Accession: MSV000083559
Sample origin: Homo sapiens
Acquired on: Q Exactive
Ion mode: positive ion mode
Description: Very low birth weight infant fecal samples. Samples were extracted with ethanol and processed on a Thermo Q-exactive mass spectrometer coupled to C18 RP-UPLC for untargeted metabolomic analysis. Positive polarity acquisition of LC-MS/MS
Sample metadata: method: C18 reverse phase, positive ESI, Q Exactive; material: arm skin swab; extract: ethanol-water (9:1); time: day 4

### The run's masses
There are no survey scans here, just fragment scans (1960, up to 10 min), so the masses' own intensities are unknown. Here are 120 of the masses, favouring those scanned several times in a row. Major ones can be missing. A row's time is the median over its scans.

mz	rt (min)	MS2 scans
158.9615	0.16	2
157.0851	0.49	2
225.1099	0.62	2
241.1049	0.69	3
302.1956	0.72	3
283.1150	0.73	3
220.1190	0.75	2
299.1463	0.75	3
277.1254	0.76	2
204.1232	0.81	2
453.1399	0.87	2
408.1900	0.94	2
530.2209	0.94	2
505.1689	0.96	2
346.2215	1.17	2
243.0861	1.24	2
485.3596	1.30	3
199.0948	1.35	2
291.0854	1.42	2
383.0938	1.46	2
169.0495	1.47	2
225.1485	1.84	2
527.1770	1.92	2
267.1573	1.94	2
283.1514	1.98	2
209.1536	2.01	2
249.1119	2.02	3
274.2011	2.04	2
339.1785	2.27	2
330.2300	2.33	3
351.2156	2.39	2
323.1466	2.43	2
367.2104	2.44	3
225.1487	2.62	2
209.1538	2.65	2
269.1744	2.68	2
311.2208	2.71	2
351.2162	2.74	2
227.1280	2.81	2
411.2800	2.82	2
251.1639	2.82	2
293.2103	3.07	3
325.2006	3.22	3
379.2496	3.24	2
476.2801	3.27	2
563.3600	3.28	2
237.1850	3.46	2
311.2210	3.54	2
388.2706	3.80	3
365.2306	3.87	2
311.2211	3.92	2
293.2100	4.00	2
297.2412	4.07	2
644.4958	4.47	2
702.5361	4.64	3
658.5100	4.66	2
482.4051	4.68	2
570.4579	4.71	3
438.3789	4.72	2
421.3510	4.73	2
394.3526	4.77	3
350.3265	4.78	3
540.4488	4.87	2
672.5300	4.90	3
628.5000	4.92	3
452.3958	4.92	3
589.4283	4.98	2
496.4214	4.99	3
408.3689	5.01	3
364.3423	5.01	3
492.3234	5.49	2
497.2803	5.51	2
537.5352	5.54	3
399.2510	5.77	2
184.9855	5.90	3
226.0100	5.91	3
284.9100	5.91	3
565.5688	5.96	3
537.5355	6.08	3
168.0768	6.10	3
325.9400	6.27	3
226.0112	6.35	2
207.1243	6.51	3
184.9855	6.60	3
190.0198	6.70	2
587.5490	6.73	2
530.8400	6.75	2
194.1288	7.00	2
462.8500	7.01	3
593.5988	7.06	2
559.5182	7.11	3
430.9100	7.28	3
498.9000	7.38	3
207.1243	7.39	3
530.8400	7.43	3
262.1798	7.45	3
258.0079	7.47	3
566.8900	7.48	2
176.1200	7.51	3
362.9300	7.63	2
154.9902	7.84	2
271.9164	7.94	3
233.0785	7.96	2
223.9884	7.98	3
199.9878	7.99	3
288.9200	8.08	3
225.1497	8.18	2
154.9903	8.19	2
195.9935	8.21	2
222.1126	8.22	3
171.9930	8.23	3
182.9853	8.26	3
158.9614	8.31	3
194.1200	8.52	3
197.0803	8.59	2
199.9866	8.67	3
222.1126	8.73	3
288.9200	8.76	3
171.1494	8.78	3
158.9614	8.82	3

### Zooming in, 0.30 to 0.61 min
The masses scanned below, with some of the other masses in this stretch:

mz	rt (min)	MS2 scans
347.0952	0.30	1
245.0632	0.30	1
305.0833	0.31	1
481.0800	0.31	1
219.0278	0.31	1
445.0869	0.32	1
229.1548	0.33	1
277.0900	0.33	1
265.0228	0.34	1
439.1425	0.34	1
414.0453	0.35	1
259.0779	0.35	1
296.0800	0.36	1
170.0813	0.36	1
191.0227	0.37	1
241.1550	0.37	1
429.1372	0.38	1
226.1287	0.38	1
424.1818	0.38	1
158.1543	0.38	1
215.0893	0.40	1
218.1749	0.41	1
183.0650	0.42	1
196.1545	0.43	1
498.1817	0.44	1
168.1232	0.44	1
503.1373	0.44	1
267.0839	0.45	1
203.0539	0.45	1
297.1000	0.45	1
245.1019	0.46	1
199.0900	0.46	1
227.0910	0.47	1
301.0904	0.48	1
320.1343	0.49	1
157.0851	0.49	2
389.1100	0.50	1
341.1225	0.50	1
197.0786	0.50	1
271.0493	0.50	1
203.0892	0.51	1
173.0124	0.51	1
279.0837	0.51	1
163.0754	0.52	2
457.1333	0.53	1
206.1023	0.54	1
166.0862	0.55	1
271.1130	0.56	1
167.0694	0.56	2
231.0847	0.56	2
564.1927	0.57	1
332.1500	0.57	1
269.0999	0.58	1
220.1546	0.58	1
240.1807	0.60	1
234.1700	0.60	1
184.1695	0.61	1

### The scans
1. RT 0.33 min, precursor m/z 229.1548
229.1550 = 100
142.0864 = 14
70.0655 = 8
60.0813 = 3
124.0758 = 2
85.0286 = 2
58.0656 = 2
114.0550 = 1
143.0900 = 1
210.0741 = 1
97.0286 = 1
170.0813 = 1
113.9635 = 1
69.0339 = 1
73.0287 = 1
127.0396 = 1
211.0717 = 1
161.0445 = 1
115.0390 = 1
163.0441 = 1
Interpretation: Tentatively Tmap, CC(C(=O)N1CCCC1C(=O)[O-])[N+](C)(C)C (C11H21N2O3, [M]+). Confidence 0.69. Likely class: Carboxylic acids and derivatives.
Peak formulas, by exact mass: 58.0656: C3H8N+ (loss of C8H13NO3); 60.0813: C3H10N+ (loss of C8H11NO3); 69.0339: C4H5O+ (loss of C7H16N2O2); 70.0655: C4H8N+ (loss of C7H13NO3); 73.0287: C3H5O2+ (loss of C8H16N2O); 85.0286: C4H5O2+ (loss of C7H16N2O); 97.0286: C5H5O2+ (loss of C6H16N2O); 114.0550: C5H8NO2+ (loss of C6H13NO); 124.0758: C7H10NO+ (loss of C4H11NO2); 127.0396: C6H7O3+ (loss of C5H14N2); 142.0864: C7H12NO2+ (loss of C4H9NO); 170.0813: C8H12NO3+ (loss of C3H9N); 229.1550: C11H21N2O3+ precursor
Candidates for C11H20N2O3 [M]+, with the chance of each: Tmap, CC(C(=O)N1CCCC1C(=O)[O-])[N+](C)(C)C: 0.69; none of these: 0.31

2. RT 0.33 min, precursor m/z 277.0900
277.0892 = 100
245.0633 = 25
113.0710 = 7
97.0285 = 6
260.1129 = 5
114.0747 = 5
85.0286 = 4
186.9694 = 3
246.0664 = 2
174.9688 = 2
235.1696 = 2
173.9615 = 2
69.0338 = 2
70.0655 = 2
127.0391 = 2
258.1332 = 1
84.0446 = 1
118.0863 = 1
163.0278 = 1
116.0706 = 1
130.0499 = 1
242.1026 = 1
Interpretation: Likely formula C9H18O8 ([M+Na]+, ion C9H18NaO8+). Confidence 0.92.
Peak formulas, by exact mass: 69.0338: C4H5O+; 85.0286: C4H5O2+; 97.0285: C5H5O2+; 127.0391: C6H7O3+; 245.0633: C8H14NaO7+ (loss of CH4O); 277.0892: C9H18NaO8+ precursor
Candidates for C9H18O8 [M+Na]+, with the chance of each: 2-methoxy-6-(1,2,3-trihydroxypropyl)oxane-3,4,5-triol, COC1OC(C(O)C(O)CO)C(O)C(O)C1O: 0.10; COC1(CO)OC(C(O)CO)C(O)C(O)C1O (in silico): 0.05; none of these: 0.85

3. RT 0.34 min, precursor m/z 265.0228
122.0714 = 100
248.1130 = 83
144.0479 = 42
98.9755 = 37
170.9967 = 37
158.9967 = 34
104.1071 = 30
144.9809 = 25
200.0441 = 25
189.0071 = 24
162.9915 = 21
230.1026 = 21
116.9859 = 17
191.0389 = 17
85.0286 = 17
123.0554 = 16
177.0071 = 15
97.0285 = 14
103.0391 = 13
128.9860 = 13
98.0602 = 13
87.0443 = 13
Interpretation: Reads as calcium adduct ion (CaC7H13O8+). This scan alone may not settle the call. Confidence 0.95.

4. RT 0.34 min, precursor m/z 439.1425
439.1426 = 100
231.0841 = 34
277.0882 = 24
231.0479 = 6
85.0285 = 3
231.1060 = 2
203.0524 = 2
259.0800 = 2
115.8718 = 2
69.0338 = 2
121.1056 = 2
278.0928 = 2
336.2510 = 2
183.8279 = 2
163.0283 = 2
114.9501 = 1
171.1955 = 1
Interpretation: Likely formula C15H28O13 ([M+Na]+, ion C15H28NaO13+). This scan alone may not settle the call. Confidence 0.72.
Peak formulas, by exact mass: 69.0338: C4H5O+; 85.0285: C4H5O2+; 203.0524: C6H12NaO6+; 231.0479: C7H12NaO7+; 231.0841: C8H16NaO6+; 259.0800: C9H16NaO7+ (loss of C6H12O6); 277.0882: C9H18NaO8+ (loss of C6H10O5); 439.1426: C15H28NaO13+ precursor

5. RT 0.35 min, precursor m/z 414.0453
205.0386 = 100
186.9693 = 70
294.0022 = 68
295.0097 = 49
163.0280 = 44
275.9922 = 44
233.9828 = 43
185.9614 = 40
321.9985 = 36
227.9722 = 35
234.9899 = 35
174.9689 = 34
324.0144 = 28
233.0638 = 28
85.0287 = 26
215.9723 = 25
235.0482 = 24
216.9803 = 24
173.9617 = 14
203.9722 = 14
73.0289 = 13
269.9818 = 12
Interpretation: Likely inorganic or metal-containing ion. Confidence 0.80.

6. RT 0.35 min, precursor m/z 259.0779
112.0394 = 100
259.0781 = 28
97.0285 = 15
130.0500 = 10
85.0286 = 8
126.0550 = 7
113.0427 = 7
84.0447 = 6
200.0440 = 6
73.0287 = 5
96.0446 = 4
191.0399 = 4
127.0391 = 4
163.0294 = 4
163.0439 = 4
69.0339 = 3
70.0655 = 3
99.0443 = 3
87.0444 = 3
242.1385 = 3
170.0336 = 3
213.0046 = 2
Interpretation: Best ion formula, uncertain: C9H16NaO7+. This ion alone may not settle the call. Some main peaks are unassigned, so the spectrum may be mixed.

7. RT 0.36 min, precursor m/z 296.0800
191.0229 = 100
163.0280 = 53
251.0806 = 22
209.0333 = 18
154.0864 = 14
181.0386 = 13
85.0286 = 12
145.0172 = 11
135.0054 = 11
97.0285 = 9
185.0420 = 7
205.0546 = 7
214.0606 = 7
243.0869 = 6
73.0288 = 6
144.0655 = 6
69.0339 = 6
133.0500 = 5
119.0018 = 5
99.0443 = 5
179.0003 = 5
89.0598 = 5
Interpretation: By mass alone: 144.0655 C6H10NO3+, 99.0443 C5H7O2+, 85.0286 C4H5O2+, 73.0288 C3H5O2+, 69.0339 C4H5O+.

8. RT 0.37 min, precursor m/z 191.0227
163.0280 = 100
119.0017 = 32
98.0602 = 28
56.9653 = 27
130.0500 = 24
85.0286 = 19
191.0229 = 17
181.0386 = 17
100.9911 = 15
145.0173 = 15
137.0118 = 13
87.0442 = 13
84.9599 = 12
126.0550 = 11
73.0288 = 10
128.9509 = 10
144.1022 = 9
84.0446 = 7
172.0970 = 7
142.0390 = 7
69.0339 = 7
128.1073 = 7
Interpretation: Reads as calcium adduct ion (CaC5H11O5+). Confidence 0.58.

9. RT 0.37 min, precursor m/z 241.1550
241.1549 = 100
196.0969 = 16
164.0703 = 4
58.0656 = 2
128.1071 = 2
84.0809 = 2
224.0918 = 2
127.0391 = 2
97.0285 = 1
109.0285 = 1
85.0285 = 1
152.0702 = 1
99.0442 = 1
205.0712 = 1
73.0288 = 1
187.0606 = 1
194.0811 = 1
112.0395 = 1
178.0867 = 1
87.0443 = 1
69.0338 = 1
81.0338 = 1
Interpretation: Best ion formula, uncertain: C12H21N2O3+. Confidence 0.78.
Peak formulas, by exact mass: 58.0656: C3H8N+ (loss of C9H13NO3); 69.0338: C4H5O+ (loss of C8H16N2O2); 73.0288: C3H5O2+ (loss of C9H16N2O); 81.0338: C5H5O+ (loss of C7H16N2O2); 84.0809: C5H10N+ (loss of C7H11NO3); 85.0285: C4H5O2+ (loss of C8H16N2O); 87.0443: C4H7O2+ (loss of C8H14N2O); 97.0285: C5H5O2+ (loss of C7H16N2O); 99.0442: C5H7O2+ (loss of C7H14N2O); 109.0285: C6H5O2+ (loss of C6H16N2O); 112.0395: C5H6NO2+ (loss of C7H15NO); 127.0391: C6H7O3+ (loss of C6H14N2); 128.1071: C7H14NO+ (loss of C5H7NO2); 152.0702: C8H10NO2+ (loss of C4H11NO); 164.0703: C9H10NO2+; 178.0867: C10H12NO2+; 196.0969: C10H14NO3+ (loss of C2H7N); 241.1549: C12H21N2O3+ precursor

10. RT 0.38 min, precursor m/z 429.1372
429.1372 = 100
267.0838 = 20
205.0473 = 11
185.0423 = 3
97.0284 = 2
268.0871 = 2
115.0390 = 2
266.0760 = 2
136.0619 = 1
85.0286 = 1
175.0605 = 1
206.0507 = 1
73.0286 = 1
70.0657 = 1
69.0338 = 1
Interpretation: [M+Na]+ of C17H26O11; a weak lead is COc1cc(C(O)C(O)CO)cc(OC)c1OC1OC(CO)C(O)C(O)C1O or something close to it. Confidence 0.69. Likely class: Organooxygen compounds.
Peak formulas, by exact mass: 85.0286: C4H5O2+; 97.0284: C5H5O2+; 115.0390: C5H7O3+; 175.0605: C7H11O5+; 185.0423: C6H10NaO5+; 205.0473: C9H10NaO4+; 267.0838: C11H16NaO6+ (loss of C6H10O5); 429.1372: C17H26NaO11+ precursor

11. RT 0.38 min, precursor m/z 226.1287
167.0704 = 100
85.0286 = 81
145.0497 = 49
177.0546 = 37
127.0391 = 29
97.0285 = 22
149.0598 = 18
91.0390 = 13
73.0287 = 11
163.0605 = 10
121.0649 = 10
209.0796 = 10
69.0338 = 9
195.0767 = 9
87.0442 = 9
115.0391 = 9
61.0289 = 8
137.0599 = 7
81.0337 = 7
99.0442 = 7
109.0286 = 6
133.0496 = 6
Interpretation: Likely formula C8H16O6 ([M+NH4]+, ion C8H20NO6+). Confidence 0.92.
Peak formulas, by exact mass: 61.0289: C2H5O2+ (loss of C6H15NO4); 69.0338: C4H5O+; 73.0287: C3H5O2+; 81.0337: C5H5O+; 85.0286: C4H5O2+; 87.0442: C4H7O2+; 91.0390: C3H7O3+ (loss of C5H13NO3); 97.0285: C5H5O2+; 99.0442: C5H7O2+; 109.0286: C6H5O2+; 115.0391: C5H7O3+; 127.0391: C6H7O3+; 133.0496: C5H9O4+; 137.0599: C8H9O2+; 145.0497: C6H9O4+; 163.0605: C6H11O5+
Candidates for C8H16O6 [M+NH4]+, with the chance of each: Eleutheroside C, CCOC1OC(CO)C(O)C(O)C1O: 0.49; none of these: 0.51

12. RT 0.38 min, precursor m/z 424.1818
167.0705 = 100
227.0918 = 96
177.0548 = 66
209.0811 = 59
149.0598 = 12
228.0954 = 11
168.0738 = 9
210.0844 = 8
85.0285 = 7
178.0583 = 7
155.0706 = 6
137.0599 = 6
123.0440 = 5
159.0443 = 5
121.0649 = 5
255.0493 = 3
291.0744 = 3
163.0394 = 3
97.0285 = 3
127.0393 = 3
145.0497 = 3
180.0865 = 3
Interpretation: Appears at about the same time as scan 10, and the two masses fit one molecule, C17H26O11, as [M+Na]+ there and [M+NH4]+ here. That would make the ion C17H30NO11+.
Peak formulas, by exact mass: 85.0285: C4H5O2+; 121.0649: C8H9O+; 123.0440: C7H7O2+; 137.0599: C8H9O2+; 149.0598: C9H9O2+; 155.0706: C8H11O3+; 159.0443: C10H7O2+; 167.0705: C9H11O3+; 177.0548: C10H9O3+; 209.0811: C11H13O4+; 227.0918: C11H15O5+ (loss of C6H15NO6)
Candidates for C17H26O11 [M+NH4]+, with the chance of each: COc1cc(C(O)C(O)CO)cc(OC)c1OC1OC(CO)C(O)C(O)C1O: 0.15; COc1cc(C(O)C(CO)OC2OC(CO)C(O)C(O)C2O)cc(OC)c1O: 0.13; COc1cc(C(OC2OC(CO)C(O)C(O)C2O)C(O)CO)cc(OC)c1O: 0.12; COc1cc(C(O)C(O)COC2OC(CO)C(O)C(O)C2O)cc(OC)c1O: 0.03; none of these: 0.57

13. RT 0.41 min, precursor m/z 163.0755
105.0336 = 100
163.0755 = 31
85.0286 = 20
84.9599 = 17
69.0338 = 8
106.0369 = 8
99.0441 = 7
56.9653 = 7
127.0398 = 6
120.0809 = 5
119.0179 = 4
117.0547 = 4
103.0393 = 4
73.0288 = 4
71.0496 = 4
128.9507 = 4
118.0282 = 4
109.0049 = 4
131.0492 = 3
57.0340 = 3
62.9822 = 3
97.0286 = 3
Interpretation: Ion formula C10H11O2+; adduct and structure open. Confidence 1.00.
Peak formulas, by exact mass: 69.0338: C4H5O+ (loss of C6H6O); 85.0286: C4H5O2+ (loss of C6H6); 99.0441: C5H7O2+ (loss of C5H4); 105.0336: C7H5O+ (loss of C3H6O); 163.0755: C10H11O2+ precursor
Candidates, with the chance of each: Benzoylacetone, CC(=O)CC(=O)c1ccccc1 as [M+H]+: 0.26; 3-hydroxypropyl benzoate, O=C(OCCCO)c1ccccc1 as [M+H-H2O]+: 0.06; Allyl benzoate, C=CCOC(=O)c1ccccc1 as [M+H]+: 0.06; CC(C)C(=O)c1ccc(O)c(O)c1 as [M+H-H2O]+: 0.04; none of these: 0.58

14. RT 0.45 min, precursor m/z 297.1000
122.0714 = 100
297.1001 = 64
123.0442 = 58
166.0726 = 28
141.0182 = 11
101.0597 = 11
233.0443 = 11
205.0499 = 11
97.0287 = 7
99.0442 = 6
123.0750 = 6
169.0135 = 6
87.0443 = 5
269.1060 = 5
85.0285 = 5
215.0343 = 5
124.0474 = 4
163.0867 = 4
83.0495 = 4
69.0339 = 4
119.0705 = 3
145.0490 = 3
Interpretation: By mass alone: 97.0287 C5H5O2+, 87.0443 C4H7O2+, 85.0285 C4H5O2+.

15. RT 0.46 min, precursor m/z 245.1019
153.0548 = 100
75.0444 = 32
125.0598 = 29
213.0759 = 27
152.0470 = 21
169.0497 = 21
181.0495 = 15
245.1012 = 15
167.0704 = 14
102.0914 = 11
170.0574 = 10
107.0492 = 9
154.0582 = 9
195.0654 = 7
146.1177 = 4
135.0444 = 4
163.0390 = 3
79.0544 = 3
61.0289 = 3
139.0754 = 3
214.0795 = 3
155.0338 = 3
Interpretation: Likely formula C11H16O6 ([M+H]+, ion C11H17O6+). Confidence 0.96.
Peak formulas, by exact mass: 75.0444: C3H7O2+ (loss of C8H10O4); 107.0492: C7H7O+ (loss of C4H10O5); 125.0598: C7H9O2+ (loss of C4H8O4); 135.0444: C8H7O2+; 152.0470: C8H8O3+•; 153.0548: C8H9O3+ (loss of C3H8O3); 167.0704: C9H11O3+ (loss of C2H6O3); 169.0497: C8H9O4+ (loss of C3H8O2); 181.0495: C9H9O4+; 195.0654: C10H11O4+; 213.0759: C10H13O5+ (loss of CH4O); 245.1012: C11H17O6+ precursor

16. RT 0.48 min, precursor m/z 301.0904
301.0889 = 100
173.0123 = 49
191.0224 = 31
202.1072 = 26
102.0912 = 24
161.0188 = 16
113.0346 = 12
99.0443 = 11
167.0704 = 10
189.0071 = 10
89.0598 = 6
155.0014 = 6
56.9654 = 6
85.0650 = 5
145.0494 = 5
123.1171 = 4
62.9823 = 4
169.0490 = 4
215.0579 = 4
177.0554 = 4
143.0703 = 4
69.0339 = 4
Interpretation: Likely metal adduct ion. Confidence 0.52.

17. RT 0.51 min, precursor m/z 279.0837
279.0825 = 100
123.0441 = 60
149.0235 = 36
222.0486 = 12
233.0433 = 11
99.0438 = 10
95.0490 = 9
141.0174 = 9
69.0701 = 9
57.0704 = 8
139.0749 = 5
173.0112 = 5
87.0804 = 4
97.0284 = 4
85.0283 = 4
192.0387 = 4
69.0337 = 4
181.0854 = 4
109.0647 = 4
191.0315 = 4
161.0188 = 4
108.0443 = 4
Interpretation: Likely formula C12H16O6 ([M+Na]+, ion C12H16NaO6+). Confidence 0.91.
Peak formulas, by exact mass: 57.0704: C4H9+; 69.0337: C4H5O+; 69.0701: C5H9+; 85.0283: C4H5O2+ (loss of C8H11NaO4); 87.0804: C5H11O+ (loss of C7H5NaO5); 95.0490: C6H7O+ (loss of C6H9NaO5); 97.0284: C5H5O2+ (loss of C7H11NaO4); 99.0438: C5H7O2+ (loss of C7H9NaO4); 109.0647: C7H9O+ (loss of C5H7NaO5); 123.0441: C7H7O2+ (loss of C5H9NaO4); 139.0749: C8H11O2+ (loss of C4H5NaO4); 141.0174: C6H5O4+ (loss of C6H11NaO2); 149.0235: C8H5O3+; 181.0854: C10H13O3+ (loss of C2H3NaO3); 191.0315: C8H8NaO4+ (loss of C4H8O2); 233.0433: C10H10NaO5+ (loss of C2H6O); 279.0825: C12H16NaO6+ precursor

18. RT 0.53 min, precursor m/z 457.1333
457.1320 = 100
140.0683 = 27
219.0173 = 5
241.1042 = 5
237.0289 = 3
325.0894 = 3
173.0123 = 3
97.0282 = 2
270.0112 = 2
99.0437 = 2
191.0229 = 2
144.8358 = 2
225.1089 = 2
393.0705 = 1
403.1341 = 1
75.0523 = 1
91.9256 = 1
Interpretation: Ion formula C18H26NaO12+; adduct and structure open. This ion alone may not settle the call.

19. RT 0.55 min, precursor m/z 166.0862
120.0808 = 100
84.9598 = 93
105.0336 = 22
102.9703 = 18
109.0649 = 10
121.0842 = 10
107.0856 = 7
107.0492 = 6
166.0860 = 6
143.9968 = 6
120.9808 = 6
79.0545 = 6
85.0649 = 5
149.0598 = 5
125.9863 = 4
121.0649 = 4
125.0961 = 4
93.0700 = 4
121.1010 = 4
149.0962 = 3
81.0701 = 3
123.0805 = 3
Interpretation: Likely Phenylalanine, NC(Cc1ccccc1)C(=O)O (C9H11NO2, [M+H]+). Confidence 0.81.
Peak formulas, by exact mass: 79.0545: C6H7+ from *c1ccccc1; 85.0649: C5H9O+ (loss of C4H3NO); 93.0700: C7H9+ from *Cc1ccccc1; 105.0336: C7H5O+ (loss of C2H7NO); 107.0492: C7H7O+ (loss of C2H5NO); 107.0856: C8H11+ (loss of CHNO2); 109.0649: C7H9O+ (loss of C2H3NO); 120.0808: C8H10N+ phenylalanine immonium; 121.0649: C8H9O+ (loss of CH3NO); 149.0598: C9H9O2+ (loss of NH3); 166.0860: C9H12NO2+ precursor
Candidates for C9H11NO2 [M+H]+, with the chance of each: Phenylalanine, NC(Cc1ccccc1)C(=O)O: 0.81; none of these: 0.19

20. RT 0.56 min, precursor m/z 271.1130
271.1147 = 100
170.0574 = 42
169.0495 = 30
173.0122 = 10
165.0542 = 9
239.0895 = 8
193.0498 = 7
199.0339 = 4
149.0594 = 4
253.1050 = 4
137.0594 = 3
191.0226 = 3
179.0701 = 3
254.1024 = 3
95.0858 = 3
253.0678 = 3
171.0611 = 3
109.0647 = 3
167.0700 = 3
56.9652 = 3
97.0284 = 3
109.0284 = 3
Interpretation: By mass alone: 95.0858 C7H11+.

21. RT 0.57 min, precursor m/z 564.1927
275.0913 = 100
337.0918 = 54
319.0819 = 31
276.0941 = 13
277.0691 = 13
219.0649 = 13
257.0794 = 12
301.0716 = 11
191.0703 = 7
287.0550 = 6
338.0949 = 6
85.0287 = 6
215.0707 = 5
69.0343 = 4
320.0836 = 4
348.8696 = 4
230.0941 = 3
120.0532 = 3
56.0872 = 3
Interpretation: Likely formula C23H30O15 ([M+NH4]+, ion C23H34NO15+). Confidence 0.74.
Peak formulas, by exact mass: 69.0343: C4H5O+; 85.0287: C4H5O2+; 191.0703: C11H11O3+; 215.0707: C13H11O3+; 219.0649: C12H11O4+; 275.0913: C15H15O5+; 287.0550: C15H11O6+; 301.0716: C16H13O6+; 337.0918: C16H17O8+

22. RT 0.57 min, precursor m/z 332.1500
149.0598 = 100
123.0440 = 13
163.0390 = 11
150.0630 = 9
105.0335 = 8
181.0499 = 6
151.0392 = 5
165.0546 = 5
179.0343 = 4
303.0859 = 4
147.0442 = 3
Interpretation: Tentatively Diethylene glycol dibenzoate, O=C(OCCOCCOC(=O)c1ccccc1)c1ccccc1 (C18H18O5, [M+NH4]+). Confidence 0.67. Likely class: Benzene and substituted derivatives.
Peak formulas, by exact mass: 105.0335: C7H5O+; 123.0440: C7H7O2+; 149.0598: C9H9O2+ (loss of C9H13NO3); 151.0392: C8H7O3+ (loss of C10H15NO2); 163.0390: C9H7O3+ (loss of C9H15NO2); 165.0546: C9H9O3+ (loss of C9H13NO2); 179.0343: C9H7O4+ (loss of C9H15NO); 181.0499: C9H9O4+ (loss of C9H13NO)
Candidates for C18H18O5 [M+NH4]+, with the chance of each: Diethylene glycol dibenzoate, O=C(OCCOCCOC(=O)c1ccccc1)c1ccccc1: 0.67; none of these: 0.33

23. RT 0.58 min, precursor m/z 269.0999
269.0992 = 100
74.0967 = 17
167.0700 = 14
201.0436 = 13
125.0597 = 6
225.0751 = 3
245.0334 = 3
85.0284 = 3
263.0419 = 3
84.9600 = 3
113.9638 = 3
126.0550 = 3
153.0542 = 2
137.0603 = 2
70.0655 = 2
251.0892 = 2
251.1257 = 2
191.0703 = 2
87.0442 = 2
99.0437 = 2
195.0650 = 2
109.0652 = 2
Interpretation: Neutral losses: H2O to 251.0892. By mass alone: 109.0652 C7H9O+, 87.0442 C4H7O2+, 85.0284 C4H5O2+, 74.0967 C4H12N+, 70.0655 C4H8N+.

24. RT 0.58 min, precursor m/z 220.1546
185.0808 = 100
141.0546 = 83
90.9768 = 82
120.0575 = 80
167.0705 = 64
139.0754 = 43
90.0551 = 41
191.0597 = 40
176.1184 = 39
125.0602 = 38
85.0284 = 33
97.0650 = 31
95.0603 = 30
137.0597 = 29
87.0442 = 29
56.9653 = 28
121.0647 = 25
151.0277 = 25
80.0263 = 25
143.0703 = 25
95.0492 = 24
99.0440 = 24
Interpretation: By mass alone: 95.0603 C5H7N2+, 90.0551 C3H8NO2+, 87.0442 C4H7O2+.

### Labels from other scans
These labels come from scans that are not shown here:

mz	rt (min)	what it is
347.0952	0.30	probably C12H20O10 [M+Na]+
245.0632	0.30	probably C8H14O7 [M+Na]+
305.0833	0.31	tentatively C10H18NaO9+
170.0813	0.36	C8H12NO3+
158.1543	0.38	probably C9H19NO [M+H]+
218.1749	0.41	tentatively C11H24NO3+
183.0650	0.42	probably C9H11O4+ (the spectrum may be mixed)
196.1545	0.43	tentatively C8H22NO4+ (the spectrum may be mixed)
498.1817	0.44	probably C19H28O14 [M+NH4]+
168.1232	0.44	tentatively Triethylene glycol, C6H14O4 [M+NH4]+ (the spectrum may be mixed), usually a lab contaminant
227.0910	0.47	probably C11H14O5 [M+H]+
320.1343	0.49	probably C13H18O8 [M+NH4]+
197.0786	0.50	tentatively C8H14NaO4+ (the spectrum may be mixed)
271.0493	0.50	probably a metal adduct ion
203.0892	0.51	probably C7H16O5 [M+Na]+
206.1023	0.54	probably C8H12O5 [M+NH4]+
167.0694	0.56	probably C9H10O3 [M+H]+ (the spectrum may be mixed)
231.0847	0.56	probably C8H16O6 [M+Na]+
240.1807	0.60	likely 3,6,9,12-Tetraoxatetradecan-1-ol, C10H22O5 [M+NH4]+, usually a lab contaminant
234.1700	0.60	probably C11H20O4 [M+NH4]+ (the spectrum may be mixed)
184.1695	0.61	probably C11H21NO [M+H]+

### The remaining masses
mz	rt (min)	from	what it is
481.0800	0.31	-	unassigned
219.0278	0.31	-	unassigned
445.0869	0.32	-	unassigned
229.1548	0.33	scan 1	tentatively Tmap, C11H21N2O3 [M]+
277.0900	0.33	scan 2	probably C9H18O8 [M+Na]+
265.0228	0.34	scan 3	probably a calcium adduct ion
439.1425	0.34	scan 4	probably C15H28O13 [M+Na]+
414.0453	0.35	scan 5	probably an inorganic or metal-containing ion
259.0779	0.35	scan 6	tentatively C9H16NaO7+ (the spectrum may be mixed)
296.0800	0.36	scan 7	unassigned
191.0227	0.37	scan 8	probably a calcium adduct ion
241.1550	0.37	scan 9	tentatively C12H21N2O3+
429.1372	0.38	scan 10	tentatively COc1cc(C(O)C(O)CO)cc(OC)c1OC1OC(CO)C(O)C(O)C1O or an isomer, C17H26O11 [M+Na]+
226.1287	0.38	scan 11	probably C8H16O6 [M+NH4]+
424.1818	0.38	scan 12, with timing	probably [M+NH4]+ of the molecule that gives 429.1372 (C17H26O11)
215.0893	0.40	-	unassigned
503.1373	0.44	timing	probably [M+Na]+ of the molecule that gives 498.1817 (C19H28O14)
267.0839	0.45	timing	probably [M+Na]+ of the molecule that gives 245.1019 (C11H16O6)
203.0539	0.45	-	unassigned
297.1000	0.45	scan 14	unassigned
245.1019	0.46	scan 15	probably C11H16O6 [M+H]+
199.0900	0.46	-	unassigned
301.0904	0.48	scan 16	probably a metal adduct ion
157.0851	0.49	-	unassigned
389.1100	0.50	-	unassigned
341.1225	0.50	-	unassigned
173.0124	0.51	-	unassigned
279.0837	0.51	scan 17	probably C12H16O6 [M+Na]+
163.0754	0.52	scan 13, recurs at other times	C10H11O2+ (perhaps background, or a peak's tail)
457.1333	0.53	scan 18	probably C18H26NaO12+
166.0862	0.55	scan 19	likely Phenylalanine, C9H11NO2 [M+H]+
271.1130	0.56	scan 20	unassigned
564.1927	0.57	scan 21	probably C23H30O15 [M+NH4]+
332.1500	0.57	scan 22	tentatively Diethylene glycol dibenzoate, C18H18O5 [M+NH4]+, usually a lab contaminant
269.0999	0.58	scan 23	unassigned
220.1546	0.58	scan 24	unassigned

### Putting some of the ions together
- At 0.38 min, 2 masses probably come from one molecule, tentatively COc1cc(C(O)C(O)CO)cc(OC)c1OC1OC(CO)C(O)C(O)C1O or an isomer (C17H26O11): 429.1372 [M+Na]+ and 424.1818 [M+NH4]+.
- At 0.44 min, 2 masses probably come from one molecule, C19H28O14: 498.1817 [M+NH4]+ and 503.1373 [M+Na]+.
- At 0.46 min, 2 masses probably come from one molecule, C11H16O6: 245.1019 [M+H]+ and 267.0839 [M+Na]+.